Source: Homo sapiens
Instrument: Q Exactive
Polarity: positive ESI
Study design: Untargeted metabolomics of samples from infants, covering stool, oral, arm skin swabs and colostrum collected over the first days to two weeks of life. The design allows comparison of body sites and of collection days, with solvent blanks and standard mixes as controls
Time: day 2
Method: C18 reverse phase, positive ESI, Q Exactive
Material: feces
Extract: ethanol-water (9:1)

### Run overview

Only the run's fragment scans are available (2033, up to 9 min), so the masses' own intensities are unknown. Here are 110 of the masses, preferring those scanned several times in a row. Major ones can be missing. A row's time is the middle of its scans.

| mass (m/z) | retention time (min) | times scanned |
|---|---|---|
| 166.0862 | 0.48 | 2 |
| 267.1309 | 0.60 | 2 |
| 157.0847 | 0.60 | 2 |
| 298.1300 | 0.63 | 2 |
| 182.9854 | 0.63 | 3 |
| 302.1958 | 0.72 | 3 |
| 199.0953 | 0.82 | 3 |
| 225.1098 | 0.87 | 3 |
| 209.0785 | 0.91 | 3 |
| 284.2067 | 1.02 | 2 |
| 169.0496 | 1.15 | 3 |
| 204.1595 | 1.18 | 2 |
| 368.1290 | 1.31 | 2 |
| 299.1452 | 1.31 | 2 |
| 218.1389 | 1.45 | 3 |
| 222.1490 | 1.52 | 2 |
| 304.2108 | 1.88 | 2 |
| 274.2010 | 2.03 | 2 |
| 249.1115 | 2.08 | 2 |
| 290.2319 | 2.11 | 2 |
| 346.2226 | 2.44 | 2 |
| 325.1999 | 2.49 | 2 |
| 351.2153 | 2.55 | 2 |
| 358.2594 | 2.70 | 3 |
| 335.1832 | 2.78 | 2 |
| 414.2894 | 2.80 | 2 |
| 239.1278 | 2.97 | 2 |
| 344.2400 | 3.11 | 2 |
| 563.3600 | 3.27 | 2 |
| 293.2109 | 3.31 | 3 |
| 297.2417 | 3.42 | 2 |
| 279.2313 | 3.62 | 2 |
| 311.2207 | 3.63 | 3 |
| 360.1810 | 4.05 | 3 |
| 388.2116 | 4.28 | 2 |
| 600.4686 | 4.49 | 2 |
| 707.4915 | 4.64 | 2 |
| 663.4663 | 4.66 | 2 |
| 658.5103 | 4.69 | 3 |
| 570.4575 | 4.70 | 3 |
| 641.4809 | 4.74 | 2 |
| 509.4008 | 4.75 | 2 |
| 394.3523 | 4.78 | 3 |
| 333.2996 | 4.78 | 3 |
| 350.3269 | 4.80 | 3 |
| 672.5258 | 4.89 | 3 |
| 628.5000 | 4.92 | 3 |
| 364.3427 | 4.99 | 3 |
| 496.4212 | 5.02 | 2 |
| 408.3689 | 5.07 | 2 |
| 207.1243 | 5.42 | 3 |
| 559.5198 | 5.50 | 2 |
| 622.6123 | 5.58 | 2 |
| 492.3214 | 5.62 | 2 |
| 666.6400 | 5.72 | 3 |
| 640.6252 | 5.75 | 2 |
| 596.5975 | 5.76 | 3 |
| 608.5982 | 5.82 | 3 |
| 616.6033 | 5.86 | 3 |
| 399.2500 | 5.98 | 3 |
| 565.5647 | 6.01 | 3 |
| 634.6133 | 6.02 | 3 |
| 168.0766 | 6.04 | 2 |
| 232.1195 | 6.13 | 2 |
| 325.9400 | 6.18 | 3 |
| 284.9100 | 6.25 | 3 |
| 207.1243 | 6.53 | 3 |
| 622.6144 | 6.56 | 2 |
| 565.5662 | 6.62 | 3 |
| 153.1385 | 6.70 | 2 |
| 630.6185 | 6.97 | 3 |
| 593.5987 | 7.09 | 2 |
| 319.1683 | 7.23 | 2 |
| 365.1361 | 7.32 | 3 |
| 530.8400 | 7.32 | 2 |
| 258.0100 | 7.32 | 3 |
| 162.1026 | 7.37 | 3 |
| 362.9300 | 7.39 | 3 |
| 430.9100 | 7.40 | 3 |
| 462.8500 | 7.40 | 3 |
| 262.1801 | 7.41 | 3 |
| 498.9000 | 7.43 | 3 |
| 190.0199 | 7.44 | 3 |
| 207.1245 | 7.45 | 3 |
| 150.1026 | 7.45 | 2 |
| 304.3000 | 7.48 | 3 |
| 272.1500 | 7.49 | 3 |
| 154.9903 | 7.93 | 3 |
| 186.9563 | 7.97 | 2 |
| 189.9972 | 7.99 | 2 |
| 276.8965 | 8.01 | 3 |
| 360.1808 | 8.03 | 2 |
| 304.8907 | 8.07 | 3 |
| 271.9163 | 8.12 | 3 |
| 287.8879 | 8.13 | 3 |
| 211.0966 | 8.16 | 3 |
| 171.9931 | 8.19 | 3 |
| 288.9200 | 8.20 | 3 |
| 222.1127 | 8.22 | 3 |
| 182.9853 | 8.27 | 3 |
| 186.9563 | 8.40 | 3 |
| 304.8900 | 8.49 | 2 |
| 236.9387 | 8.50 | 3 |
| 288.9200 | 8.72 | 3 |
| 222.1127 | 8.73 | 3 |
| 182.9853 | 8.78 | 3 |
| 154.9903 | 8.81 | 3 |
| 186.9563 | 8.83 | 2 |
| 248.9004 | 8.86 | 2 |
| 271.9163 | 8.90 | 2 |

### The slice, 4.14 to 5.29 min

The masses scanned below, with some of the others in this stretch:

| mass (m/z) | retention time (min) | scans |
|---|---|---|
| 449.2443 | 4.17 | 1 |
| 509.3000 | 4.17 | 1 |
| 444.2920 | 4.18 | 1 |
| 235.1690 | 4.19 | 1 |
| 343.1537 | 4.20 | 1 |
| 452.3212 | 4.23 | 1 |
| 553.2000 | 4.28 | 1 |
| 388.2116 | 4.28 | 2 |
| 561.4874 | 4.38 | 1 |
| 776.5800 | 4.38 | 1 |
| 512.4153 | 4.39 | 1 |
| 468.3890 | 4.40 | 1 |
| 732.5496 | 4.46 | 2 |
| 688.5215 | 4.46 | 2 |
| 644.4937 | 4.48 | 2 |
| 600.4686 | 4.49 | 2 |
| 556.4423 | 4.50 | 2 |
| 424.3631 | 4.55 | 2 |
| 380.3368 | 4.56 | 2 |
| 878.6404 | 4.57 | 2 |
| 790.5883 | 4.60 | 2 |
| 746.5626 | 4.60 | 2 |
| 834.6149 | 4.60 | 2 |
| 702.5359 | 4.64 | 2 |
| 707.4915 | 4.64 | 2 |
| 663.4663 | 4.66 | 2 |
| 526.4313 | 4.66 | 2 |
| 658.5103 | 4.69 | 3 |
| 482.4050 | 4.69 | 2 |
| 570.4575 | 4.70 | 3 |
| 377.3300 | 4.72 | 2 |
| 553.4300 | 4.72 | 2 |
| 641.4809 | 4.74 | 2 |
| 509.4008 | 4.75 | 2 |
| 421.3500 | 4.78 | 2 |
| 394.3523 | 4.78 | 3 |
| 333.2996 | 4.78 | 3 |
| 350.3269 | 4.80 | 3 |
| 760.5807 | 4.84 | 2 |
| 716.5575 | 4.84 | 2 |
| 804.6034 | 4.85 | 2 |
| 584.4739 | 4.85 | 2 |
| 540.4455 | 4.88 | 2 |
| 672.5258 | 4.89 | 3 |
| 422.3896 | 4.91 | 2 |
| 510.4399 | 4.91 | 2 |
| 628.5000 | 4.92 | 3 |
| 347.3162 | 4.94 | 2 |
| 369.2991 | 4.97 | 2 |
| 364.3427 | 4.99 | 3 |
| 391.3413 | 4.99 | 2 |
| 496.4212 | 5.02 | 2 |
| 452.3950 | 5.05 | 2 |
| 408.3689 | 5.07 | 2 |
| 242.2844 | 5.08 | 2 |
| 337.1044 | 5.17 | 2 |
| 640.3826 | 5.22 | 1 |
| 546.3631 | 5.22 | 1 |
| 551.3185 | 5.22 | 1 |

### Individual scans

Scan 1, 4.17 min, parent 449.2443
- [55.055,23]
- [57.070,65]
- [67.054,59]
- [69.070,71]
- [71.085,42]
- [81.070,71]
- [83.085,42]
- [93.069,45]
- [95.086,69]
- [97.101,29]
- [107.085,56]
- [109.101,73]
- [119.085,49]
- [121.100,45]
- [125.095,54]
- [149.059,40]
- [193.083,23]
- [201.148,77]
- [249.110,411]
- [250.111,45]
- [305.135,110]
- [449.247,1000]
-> Low-mass fragments fit 109.101 C8H13+, 95.086 C7H11+, 81.070 C6H9+, 69.070 C5H9+, 57.070 C4H9+.

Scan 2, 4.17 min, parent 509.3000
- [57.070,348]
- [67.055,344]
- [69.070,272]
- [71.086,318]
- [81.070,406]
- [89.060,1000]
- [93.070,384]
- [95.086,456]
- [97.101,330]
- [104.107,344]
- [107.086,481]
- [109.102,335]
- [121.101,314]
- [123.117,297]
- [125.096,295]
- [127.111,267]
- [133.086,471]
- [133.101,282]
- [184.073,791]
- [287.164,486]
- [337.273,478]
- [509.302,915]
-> Low-mass fragments fit 107.086 C8H11+, 95.086 C7H11+, 93.070 C7H9+, 89.060 C4H9O2+, 81.070 C6H9+.

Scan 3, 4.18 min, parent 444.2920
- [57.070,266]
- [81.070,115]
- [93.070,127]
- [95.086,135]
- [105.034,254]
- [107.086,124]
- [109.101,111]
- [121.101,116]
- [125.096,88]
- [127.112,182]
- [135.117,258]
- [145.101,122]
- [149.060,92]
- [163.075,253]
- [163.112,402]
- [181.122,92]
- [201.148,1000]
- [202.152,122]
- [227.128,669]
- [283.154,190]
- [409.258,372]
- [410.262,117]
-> Low-mass fragments fit 135.117 C10H15+, 107.086 C8H11+, 95.086 C7H11+, 93.070 C7H9+, 57.070 C4H9+.

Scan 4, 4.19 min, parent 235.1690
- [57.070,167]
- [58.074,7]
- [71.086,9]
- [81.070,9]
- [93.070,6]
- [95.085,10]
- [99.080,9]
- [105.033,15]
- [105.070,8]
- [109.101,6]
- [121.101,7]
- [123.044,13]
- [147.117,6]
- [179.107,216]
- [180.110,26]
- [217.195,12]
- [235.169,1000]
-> Likely 3,5-Ditert-butyl-4-hydroxybenzaldehyde, CC(C)(C)c1cc(C=O)cc(C(C)(C)C)c1O (C15H22O2, [M+H]+). Confidence 0.86.
Chance of each structure for C15H22O2 [M+H]+:
  0.86 3,5-Ditert-butyl-4-hydroxybenzaldehyde, CC(C)(C)c1cc(C=O)cc(C(C)(C)C)c1O
  0.06 3,5-Di-tert-butylsalicylaldehyde, CC(C)(C)c1cc(C=O)c(O)c(C(C)(C)C)c1
  0.08 not listed

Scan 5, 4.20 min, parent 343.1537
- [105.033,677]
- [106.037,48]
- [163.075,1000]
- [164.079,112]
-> Tentatively Di(propylene glycol) dibenzoate, CC(COCC(C)OC(=O)c1ccccc1)OC(=O)c1ccccc1 (C20H22O5, [M+H]+). Confidence 0.61. Class: Benzene and substituted derivatives.
Chance of each structure for C20H22O5 [M+H]+:
  0.61 Di(propylene glycol) dibenzoate, CC(COCC(C)OC(=O)c1ccccc1)OC(=O)c1ccccc1
  0.11 2-(2-benzoyloxypropoxy)propyl benzoate, CC(COC(=O)c1ccccc1)OCC(C)OC(=O)c1ccccc1
  0.10 3-(3-benzoyloxypropoxy)propyl benzoate, O=C(OCCCOCCCOC(=O)c1ccccc1)c1ccccc1
  0.09 2-(1-benzoyloxypropan-2-yloxy)propyl benzoate, CC(COC(=O)c1ccccc1)OC(C)COC(=O)c1ccccc1
  0.09 not listed

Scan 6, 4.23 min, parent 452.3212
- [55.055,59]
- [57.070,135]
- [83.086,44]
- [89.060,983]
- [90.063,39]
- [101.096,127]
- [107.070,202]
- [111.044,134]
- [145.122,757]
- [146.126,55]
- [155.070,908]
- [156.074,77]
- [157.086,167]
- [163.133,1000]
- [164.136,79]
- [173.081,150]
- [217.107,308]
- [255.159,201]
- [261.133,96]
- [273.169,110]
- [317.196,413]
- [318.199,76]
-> Likely Bis[2-(2-butoxyethoxy)ethyl] hexandioate, CCCCOCCOCCOC(=O)CCCCC(=O)OCCOCCOCCCC (C22H42O8, [M+NH4]+). Confidence 0.71.
Chance of each structure for C22H42O8 [M+NH4]+:
  0.71 Bis[2-(2-butoxyethoxy)ethyl] hexandioate, CCCCOCCOCCOC(=O)CCCCC(=O)OCCOCCOCCCC
  0.03 bis[2-(2-butoxyethoxy)ethyl] 2-propylpropanedioate, CCCCOCCOCCOC(=O)C(CCC)C(=O)OCCOCCOCCCC
  0.26 not listed

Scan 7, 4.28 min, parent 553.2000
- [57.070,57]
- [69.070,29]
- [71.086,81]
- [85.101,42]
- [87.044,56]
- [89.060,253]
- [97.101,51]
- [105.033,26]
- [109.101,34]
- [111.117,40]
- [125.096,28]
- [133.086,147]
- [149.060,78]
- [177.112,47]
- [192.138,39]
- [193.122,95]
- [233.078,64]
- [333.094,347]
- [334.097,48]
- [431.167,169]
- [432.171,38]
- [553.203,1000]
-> Low-mass fragments fit 97.101 C7H13+, 89.060 C4H9O2+, 87.044 C4H7O2+, 71.086 C5H11+, 57.070 C4H9+.

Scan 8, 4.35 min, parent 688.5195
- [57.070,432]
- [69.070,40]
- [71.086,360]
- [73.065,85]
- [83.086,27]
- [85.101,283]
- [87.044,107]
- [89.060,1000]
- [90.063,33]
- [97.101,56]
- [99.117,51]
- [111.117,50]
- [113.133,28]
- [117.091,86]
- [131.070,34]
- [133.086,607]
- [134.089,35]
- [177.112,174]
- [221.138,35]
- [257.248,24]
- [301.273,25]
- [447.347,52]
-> Tentatively CCCCCCCCCCCCOCCOCCOCCOCCOCCOCCOCCOCCOCCOCCOCCO or a related isomer (C34H70O12, [M+NH4]+). Confidence 0.57. Class: Organooxygen compounds.

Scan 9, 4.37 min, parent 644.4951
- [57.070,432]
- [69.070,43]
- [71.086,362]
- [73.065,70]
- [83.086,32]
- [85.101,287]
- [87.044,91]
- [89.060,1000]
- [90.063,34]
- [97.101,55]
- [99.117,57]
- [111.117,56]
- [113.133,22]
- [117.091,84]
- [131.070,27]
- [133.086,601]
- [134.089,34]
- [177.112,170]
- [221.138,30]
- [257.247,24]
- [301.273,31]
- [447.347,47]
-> Tentatively CCCCCCCCCCCCOCCOCCOCCOCCOCCOCCOCCOCCOCCOCCO or a related isomer (C32H66O11, [M+NH4]+). Confidence 0.54. Class: Organooxygen compounds.

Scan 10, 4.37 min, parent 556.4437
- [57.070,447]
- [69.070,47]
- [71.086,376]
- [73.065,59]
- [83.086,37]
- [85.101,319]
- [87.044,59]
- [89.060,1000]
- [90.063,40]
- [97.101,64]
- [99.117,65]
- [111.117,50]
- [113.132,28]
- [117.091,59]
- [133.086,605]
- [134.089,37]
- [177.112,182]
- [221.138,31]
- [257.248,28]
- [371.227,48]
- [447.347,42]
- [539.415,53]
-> Likely Octaethylene glycol monododecyl ether, CCCCCCCCCCCCOCCOCCOCCOCCOCCOCCOCCOCCO or a close isomer (C28H58O9, [M+NH4]+). Confidence 0.73. Class: Organooxygen compounds.

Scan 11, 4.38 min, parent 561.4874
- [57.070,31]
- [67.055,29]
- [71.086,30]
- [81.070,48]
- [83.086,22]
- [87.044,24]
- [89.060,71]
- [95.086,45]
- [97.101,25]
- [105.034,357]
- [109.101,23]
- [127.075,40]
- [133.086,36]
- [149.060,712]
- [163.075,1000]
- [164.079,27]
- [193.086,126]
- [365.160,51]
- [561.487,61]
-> Tentative composition C36H65O4+. Confidence 0.56.

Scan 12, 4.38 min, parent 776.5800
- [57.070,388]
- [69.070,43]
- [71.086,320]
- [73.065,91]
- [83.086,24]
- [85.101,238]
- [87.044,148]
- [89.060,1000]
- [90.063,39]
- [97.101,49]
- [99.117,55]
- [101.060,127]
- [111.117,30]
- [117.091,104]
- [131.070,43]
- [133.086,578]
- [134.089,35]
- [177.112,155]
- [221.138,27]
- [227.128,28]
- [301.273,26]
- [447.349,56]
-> Low-mass fragments fit 89.060 C4H9O2+, 87.044 C4H7O2+, 85.101 C6H13+, 71.086 C5H11+, 57.070 C4H9+.

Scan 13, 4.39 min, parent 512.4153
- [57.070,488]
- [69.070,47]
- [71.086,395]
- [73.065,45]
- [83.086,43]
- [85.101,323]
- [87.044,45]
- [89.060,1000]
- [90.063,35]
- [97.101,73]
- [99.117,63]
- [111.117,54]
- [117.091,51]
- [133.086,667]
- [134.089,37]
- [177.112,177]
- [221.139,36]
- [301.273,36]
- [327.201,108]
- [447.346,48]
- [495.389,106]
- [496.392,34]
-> Tentatively Dodecylheptaglycol, CCCCCCCCCCCCOCCOCCOCCOCCOCCOCCOCCO or a related isomer (C26H54O8, [M+NH4]+). Confidence 0.54. Class: Organooxygen compounds.

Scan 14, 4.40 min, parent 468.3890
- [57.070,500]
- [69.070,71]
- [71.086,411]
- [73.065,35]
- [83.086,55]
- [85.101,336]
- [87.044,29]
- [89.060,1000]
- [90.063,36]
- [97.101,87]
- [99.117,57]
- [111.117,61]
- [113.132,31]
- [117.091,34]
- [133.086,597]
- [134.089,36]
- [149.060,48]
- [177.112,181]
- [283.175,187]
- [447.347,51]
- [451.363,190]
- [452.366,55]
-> Tentatively Hexaethylene glycol monododecyl ether, CCCCCCCCCCCCOCCOCCOCCOCCOCCOCCO or a related isomer (C24H50O7, [M+NH4]+). Confidence 0.57. Class: Organooxygen compounds.

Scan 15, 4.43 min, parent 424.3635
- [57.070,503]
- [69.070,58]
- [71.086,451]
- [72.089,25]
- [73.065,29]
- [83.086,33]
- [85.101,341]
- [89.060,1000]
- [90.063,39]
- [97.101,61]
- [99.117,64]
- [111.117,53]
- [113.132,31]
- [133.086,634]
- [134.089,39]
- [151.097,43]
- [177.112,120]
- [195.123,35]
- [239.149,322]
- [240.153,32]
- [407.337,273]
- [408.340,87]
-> Tentatively Laureth-5, CCCCCCCCCCCCOCCOCCOCCOCCOCCO or a related isomer (C22H46O6, [M+NH4]+). Confidence 0.69. Class: Organooxygen compounds.

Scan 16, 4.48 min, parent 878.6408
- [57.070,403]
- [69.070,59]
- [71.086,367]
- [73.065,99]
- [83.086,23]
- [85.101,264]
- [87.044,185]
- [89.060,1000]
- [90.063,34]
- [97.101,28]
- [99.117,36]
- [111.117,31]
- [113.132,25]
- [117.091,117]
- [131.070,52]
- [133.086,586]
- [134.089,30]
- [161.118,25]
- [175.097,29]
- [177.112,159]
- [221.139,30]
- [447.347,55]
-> Tentatively CCCCCCCCCCCCCOCCOCCOCCOCCOCCOCCOCCOCCOCCOCCOCCOCCOCCOCCOCCO or a related isomer (C43H88O16, [M+NH4]+). Confidence 0.51. Class: Organooxygen compounds.
Chance of each structure for C43H88O16 [M+NH4]+:
  0.28 CCCCCCCCCCCCCOCCOCCOCCOCCOCCOCCOCCOCCOCCOCCOCCOCCOCCOCCOCCO
  0.07 CC(C)CCCCCCCCCCOCCOCCOCCOCCOCCOCCOCCOCCOCCOCCOCCOCCOCCOCCOCCO
  0.65 not listed

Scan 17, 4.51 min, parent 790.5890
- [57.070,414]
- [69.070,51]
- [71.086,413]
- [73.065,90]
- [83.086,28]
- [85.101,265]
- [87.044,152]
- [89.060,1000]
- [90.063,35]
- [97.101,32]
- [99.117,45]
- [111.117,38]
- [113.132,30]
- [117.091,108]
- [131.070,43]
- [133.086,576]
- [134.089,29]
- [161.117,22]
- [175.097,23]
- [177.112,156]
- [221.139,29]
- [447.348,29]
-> C39H84NO14+; most likely C39H80O14 as [M+NH4]+. No structure assigned. Confidence 0.90. Class: Organooxygen compounds.
Chance of each structure for C39H80O14 [M+NH4]+:
  0.26 CCCCCCCCCCCCCOCCOCCOCCOCCOCCOCCOCCOCCOCCOCCOCCOCCOCCO
  0.05 CC(C)CCCCCCCCCCOCCOCCOCCOCCOCCOCCOCCOCCOCCOCCOCCOCCOCCO
  0.69 not listed

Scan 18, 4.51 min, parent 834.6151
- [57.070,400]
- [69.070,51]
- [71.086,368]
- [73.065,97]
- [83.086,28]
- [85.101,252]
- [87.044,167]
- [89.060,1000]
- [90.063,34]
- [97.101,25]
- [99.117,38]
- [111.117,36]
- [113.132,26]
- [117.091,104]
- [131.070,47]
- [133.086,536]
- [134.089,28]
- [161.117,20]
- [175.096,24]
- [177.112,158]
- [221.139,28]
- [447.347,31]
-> C41H88NO15+; most likely C41H84O15 as [M+NH4]+. No structure assigned. Confidence 0.83. Class: Organooxygen compounds.
Chance of each structure for C41H84O15 [M+NH4]+:
  0.28 CCCCCCCCCCCCCOCCOCCOCCOCCOCCOCCOCCOCCOCCOCCOCCOCCOCCOCCO
  0.06 CC(C)CCCCCCCCCCOCCOCCOCCOCCOCCOCCOCCOCCOCCOCCOCCOCCOCCOCCO
  0.66 not listed

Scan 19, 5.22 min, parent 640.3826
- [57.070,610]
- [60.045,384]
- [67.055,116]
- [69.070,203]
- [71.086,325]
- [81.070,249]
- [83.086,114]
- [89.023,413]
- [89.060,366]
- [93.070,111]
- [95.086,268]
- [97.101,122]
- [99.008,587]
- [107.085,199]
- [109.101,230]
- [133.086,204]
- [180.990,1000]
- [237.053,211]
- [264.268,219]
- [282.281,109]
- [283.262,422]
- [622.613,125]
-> Ranked ion formulas (unconfirmed): C30H59NO11P+, score 0.10. Low-mass fragments fit 99.008 C4H3O3+, 89.060 C4H9O2+, 89.023 C3H5O3+, 60.045 C2H6NO+, 57.070 C4H9+.

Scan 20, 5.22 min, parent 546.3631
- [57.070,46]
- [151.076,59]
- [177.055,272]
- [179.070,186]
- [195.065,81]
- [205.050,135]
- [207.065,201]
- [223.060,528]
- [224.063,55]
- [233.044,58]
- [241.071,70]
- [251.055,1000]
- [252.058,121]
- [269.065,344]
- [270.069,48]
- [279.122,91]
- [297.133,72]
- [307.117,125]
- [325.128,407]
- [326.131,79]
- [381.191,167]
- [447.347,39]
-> C28H52NO9+; most likely C28H48O9 as [M+NH4]+. No structure assigned. Confidence 0.88.

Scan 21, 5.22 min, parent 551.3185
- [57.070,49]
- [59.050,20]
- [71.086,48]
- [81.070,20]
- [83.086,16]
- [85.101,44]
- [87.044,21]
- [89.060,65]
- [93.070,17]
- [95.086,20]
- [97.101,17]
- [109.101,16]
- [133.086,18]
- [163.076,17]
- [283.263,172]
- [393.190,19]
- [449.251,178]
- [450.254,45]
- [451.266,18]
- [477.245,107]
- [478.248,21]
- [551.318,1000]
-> Appears at about the same time as scan 20, and the two masses fit one molecule, C28H48O9, as [M+NH4]+ there and [M+Na]+ here. The ion is then C28H48NaO9+.

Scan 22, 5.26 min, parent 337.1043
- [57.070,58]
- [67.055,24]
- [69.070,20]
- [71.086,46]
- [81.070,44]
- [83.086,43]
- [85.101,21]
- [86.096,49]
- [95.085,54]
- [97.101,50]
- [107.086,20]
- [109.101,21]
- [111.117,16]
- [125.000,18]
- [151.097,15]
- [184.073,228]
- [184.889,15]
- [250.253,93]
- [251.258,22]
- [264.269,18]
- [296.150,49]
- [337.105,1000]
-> Low-mass fragments fit 97.101 C7H13+, 95.085 C7H11+, 86.096 C5H12N+, 71.086 C5H11+, 57.070 C4H9+.

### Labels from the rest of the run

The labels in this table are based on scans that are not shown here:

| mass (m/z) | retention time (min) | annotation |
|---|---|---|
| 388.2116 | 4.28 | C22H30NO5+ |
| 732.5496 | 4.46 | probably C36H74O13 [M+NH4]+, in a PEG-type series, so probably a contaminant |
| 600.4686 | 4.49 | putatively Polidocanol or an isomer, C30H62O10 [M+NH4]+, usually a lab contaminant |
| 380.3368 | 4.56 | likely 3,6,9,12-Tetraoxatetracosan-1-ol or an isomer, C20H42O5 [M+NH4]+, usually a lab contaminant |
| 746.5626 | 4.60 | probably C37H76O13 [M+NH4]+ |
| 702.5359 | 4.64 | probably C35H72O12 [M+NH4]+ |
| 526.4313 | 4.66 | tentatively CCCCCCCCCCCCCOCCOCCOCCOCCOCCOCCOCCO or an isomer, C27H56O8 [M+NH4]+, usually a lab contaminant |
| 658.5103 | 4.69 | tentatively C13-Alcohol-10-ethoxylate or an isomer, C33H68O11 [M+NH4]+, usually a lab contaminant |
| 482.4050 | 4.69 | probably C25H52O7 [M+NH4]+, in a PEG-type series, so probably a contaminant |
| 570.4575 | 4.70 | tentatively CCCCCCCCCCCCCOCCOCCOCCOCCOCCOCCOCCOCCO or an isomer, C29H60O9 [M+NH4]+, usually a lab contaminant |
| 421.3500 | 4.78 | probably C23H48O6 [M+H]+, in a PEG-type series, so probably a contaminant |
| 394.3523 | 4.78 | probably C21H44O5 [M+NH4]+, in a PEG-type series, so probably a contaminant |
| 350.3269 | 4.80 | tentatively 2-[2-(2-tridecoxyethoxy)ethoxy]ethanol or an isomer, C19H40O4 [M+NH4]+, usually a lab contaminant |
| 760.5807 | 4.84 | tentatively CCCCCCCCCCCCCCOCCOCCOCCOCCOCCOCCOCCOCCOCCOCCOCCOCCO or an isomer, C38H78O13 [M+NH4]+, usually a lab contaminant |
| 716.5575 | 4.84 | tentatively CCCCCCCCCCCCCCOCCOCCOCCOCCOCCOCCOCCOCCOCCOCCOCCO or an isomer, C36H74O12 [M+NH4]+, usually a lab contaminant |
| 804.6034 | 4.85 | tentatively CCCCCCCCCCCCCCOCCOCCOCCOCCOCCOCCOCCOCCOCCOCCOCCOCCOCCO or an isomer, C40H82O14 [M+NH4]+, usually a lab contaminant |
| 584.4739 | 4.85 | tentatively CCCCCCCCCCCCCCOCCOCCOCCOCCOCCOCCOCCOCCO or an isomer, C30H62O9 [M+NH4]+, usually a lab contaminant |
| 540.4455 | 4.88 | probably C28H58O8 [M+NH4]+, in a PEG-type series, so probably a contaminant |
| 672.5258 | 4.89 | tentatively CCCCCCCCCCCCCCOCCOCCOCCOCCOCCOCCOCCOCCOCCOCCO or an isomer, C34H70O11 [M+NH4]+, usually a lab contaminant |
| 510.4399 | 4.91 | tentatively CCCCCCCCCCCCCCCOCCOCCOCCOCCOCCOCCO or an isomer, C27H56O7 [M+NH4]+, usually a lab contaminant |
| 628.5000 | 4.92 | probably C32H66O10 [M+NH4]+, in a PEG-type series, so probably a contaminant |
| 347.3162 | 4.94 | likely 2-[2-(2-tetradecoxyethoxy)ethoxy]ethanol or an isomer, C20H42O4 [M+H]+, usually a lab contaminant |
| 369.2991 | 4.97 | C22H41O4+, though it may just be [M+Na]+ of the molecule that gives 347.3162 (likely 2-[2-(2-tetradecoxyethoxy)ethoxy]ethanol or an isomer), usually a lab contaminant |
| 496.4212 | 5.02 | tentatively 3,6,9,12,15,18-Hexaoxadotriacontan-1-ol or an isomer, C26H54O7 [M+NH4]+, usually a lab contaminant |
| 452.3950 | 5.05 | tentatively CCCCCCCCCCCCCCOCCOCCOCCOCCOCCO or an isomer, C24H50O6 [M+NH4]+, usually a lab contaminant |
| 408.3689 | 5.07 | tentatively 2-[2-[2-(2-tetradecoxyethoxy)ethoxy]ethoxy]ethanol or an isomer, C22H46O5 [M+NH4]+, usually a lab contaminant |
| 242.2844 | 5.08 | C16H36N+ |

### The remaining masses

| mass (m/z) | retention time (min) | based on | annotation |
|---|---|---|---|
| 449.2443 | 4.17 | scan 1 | no label |
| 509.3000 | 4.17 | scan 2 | no label |
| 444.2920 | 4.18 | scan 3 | no label |
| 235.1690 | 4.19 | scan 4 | likely 3,5-Ditert-butyl-4-hydroxybenzaldehyde, C15H22O2 [M+H]+, usually a lab contaminant |
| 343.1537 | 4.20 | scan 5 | tentatively Di(propylene glycol) dibenzoate, C20H22O5 [M+H]+, usually a lab contaminant |
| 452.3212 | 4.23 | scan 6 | likely Bis[2-(2-butoxyethoxy)ethyl] hexandioate, C22H42O8 [M+NH4]+, usually a lab contaminant |
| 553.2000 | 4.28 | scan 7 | no label |
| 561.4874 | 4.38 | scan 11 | tentatively C36H65O4+ |
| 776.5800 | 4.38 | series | likely an ethoxylated polymer, one of a series with steps of C2H4O |
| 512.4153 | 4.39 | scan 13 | tentatively Dodecylheptaglycol or an isomer, C26H54O8 [M+NH4]+, usually a lab contaminant |
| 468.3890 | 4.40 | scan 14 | tentatively Hexaethylene glycol monododecyl ether or an isomer, C24H50O7 [M+NH4]+, usually a lab contaminant |
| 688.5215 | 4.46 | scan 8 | tentatively CCCCCCCCCCCCOCCOCCOCCOCCOCCOCCOCCOCCOCCOCCOCCO or an isomer, C34H70O12 [M+NH4]+, usually a lab contaminant |
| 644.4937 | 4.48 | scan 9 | tentatively CCCCCCCCCCCCOCCOCCOCCOCCOCCOCCOCCOCCOCCOCCO or an isomer, C32H66O11 [M+NH4]+, usually a lab contaminant |
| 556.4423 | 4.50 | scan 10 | likely Octaethylene glycol monododecyl ether or an isomer, C28H58O9 [M+NH4]+, usually a lab contaminant |
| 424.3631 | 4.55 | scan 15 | tentatively Laureth-5 or an isomer, C22H46O6 [M+NH4]+, usually a lab contaminant |
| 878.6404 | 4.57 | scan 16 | tentatively CCCCCCCCCCCCCOCCOCCOCCOCCOCCOCCOCCOCCOCCOCCOCCOCCOCCOCCOCCO or an isomer, C43H88O16 [M+NH4]+, usually a lab contaminant |
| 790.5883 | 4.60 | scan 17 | probably C39H80O14 [M+NH4]+ |
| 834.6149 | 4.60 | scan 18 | probably C41H84O15 [M+NH4]+ |
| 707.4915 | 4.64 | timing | probably [M+Na]+ of the molecule that gives 702.5359 (C35H72O12) |
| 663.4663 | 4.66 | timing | probably [M+Na]+ of the molecule that gives 658.5103 (tentatively C13-Alcohol-10-ethoxylate or an isomer), usually a lab contaminant |
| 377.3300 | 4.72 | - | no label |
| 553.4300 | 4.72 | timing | probably [M+H]+ of the molecule that gives 570.4575 (tentatively CCCCCCCCCCCCCOCCOCCOCCOCCOCCOCCOCCOCCO or an isomer), usually a lab contaminant |
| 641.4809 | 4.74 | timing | probably [M+H]+ of the molecule that gives 658.5103 (tentatively C13-Alcohol-10-ethoxylate or an isomer), usually a lab contaminant |
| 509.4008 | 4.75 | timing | probably [M+H]+ of the molecule that gives 526.4313 (tentatively CCCCCCCCCCCCCOCCOCCOCCOCCOCCOCCOCCO or an isomer), usually a lab contaminant |
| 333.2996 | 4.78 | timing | probably [M+H]+ of the molecule that gives 350.3269 (tentatively 2-[2-(2-tridecoxyethoxy)ethoxy]ethanol or an isomer), usually a lab contaminant |
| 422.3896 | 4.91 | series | likely an ethoxylated polymer, one of a series with steps of C2H4O |
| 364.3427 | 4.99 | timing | probably [M+NH4]+ of the molecule that gives 347.3162 (likely 2-[2-(2-tetradecoxyethoxy)ethoxy]ethanol or an isomer), usually a lab contaminant |
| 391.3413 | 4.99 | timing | probably [M+H]+ of the molecule that gives 408.3689 (C22H46O5), usually a lab contaminant |
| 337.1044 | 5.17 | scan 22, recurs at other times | no label (perhaps background, or a peak's tail) |
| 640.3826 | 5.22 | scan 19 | no label |
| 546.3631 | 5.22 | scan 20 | probably C28H48O9 [M+NH4]+ |
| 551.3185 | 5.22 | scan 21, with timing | probably [M+Na]+ of the molecule that gives 546.3631 (C28H48O9) |

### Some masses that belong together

- At 4.64 min, 2 masses probably come from one molecule, C35H72O12: 702.5359 [M+NH4]+ and 707.4915 [M+Na]+.
- At 4.66 min, 2 masses probably come from one molecule, tentatively CCCCCCCCCCCCCOCCOCCOCCOCCOCCOCCOCCO or an isomer (C27H56O8), usually a lab contaminant: 526.4313 [M+NH4]+ and 509.4008 [M+H]+.
- At 4.69 min, 3 masses probably come from one molecule, tentatively C13-Alcohol-10-ethoxylate or an isomer (C33H68O11), usually a lab contaminant: 658.5103 [M+NH4]+, 641.4809 [M+H]+ and 663.4663 [M+Na]+.
- At 4.70 min, 2 masses probably come from one molecule, tentatively CCCCCCCCCCCCCOCCOCCOCCOCCOCCOCCOCCOCCO or an isomer (C29H60O9), usually a lab contaminant: 570.4575 [M+NH4]+ and 553.4300 [M+H]+.
- At 4.80 min, 2 masses probably come from one molecule, tentatively 2-[2-(2-tridecoxyethoxy)ethoxy]ethanol or an isomer (C19H40O4), usually a lab contaminant: 350.3269 [M+NH4]+ and 333.2996 [M+H]+.
- At 4.94 min, 2 masses probably come from one molecule, likely 2-[2-(2-tetradecoxyethoxy)ethoxy]ethanol or an isomer (C20H42O4), usually a lab contaminant: 347.3162 [M+H]+ and 364.3427 [M+NH4]+.
- At 5.07 min, 2 masses probably come from one molecule, tentatively 2-[2-[2-(2-tetradecoxyethoxy)ethoxy]ethoxy]ethanol or an isomer (C22H46O5), usually a lab contaminant: 408.3689 [M+NH4]+ and 391.3413 [M+H]+.
- At 5.22 min, 2 masses probably come from one molecule, C28H48O9: 546.3631 [M+NH4]+ and 551.3185 [M+Na]+.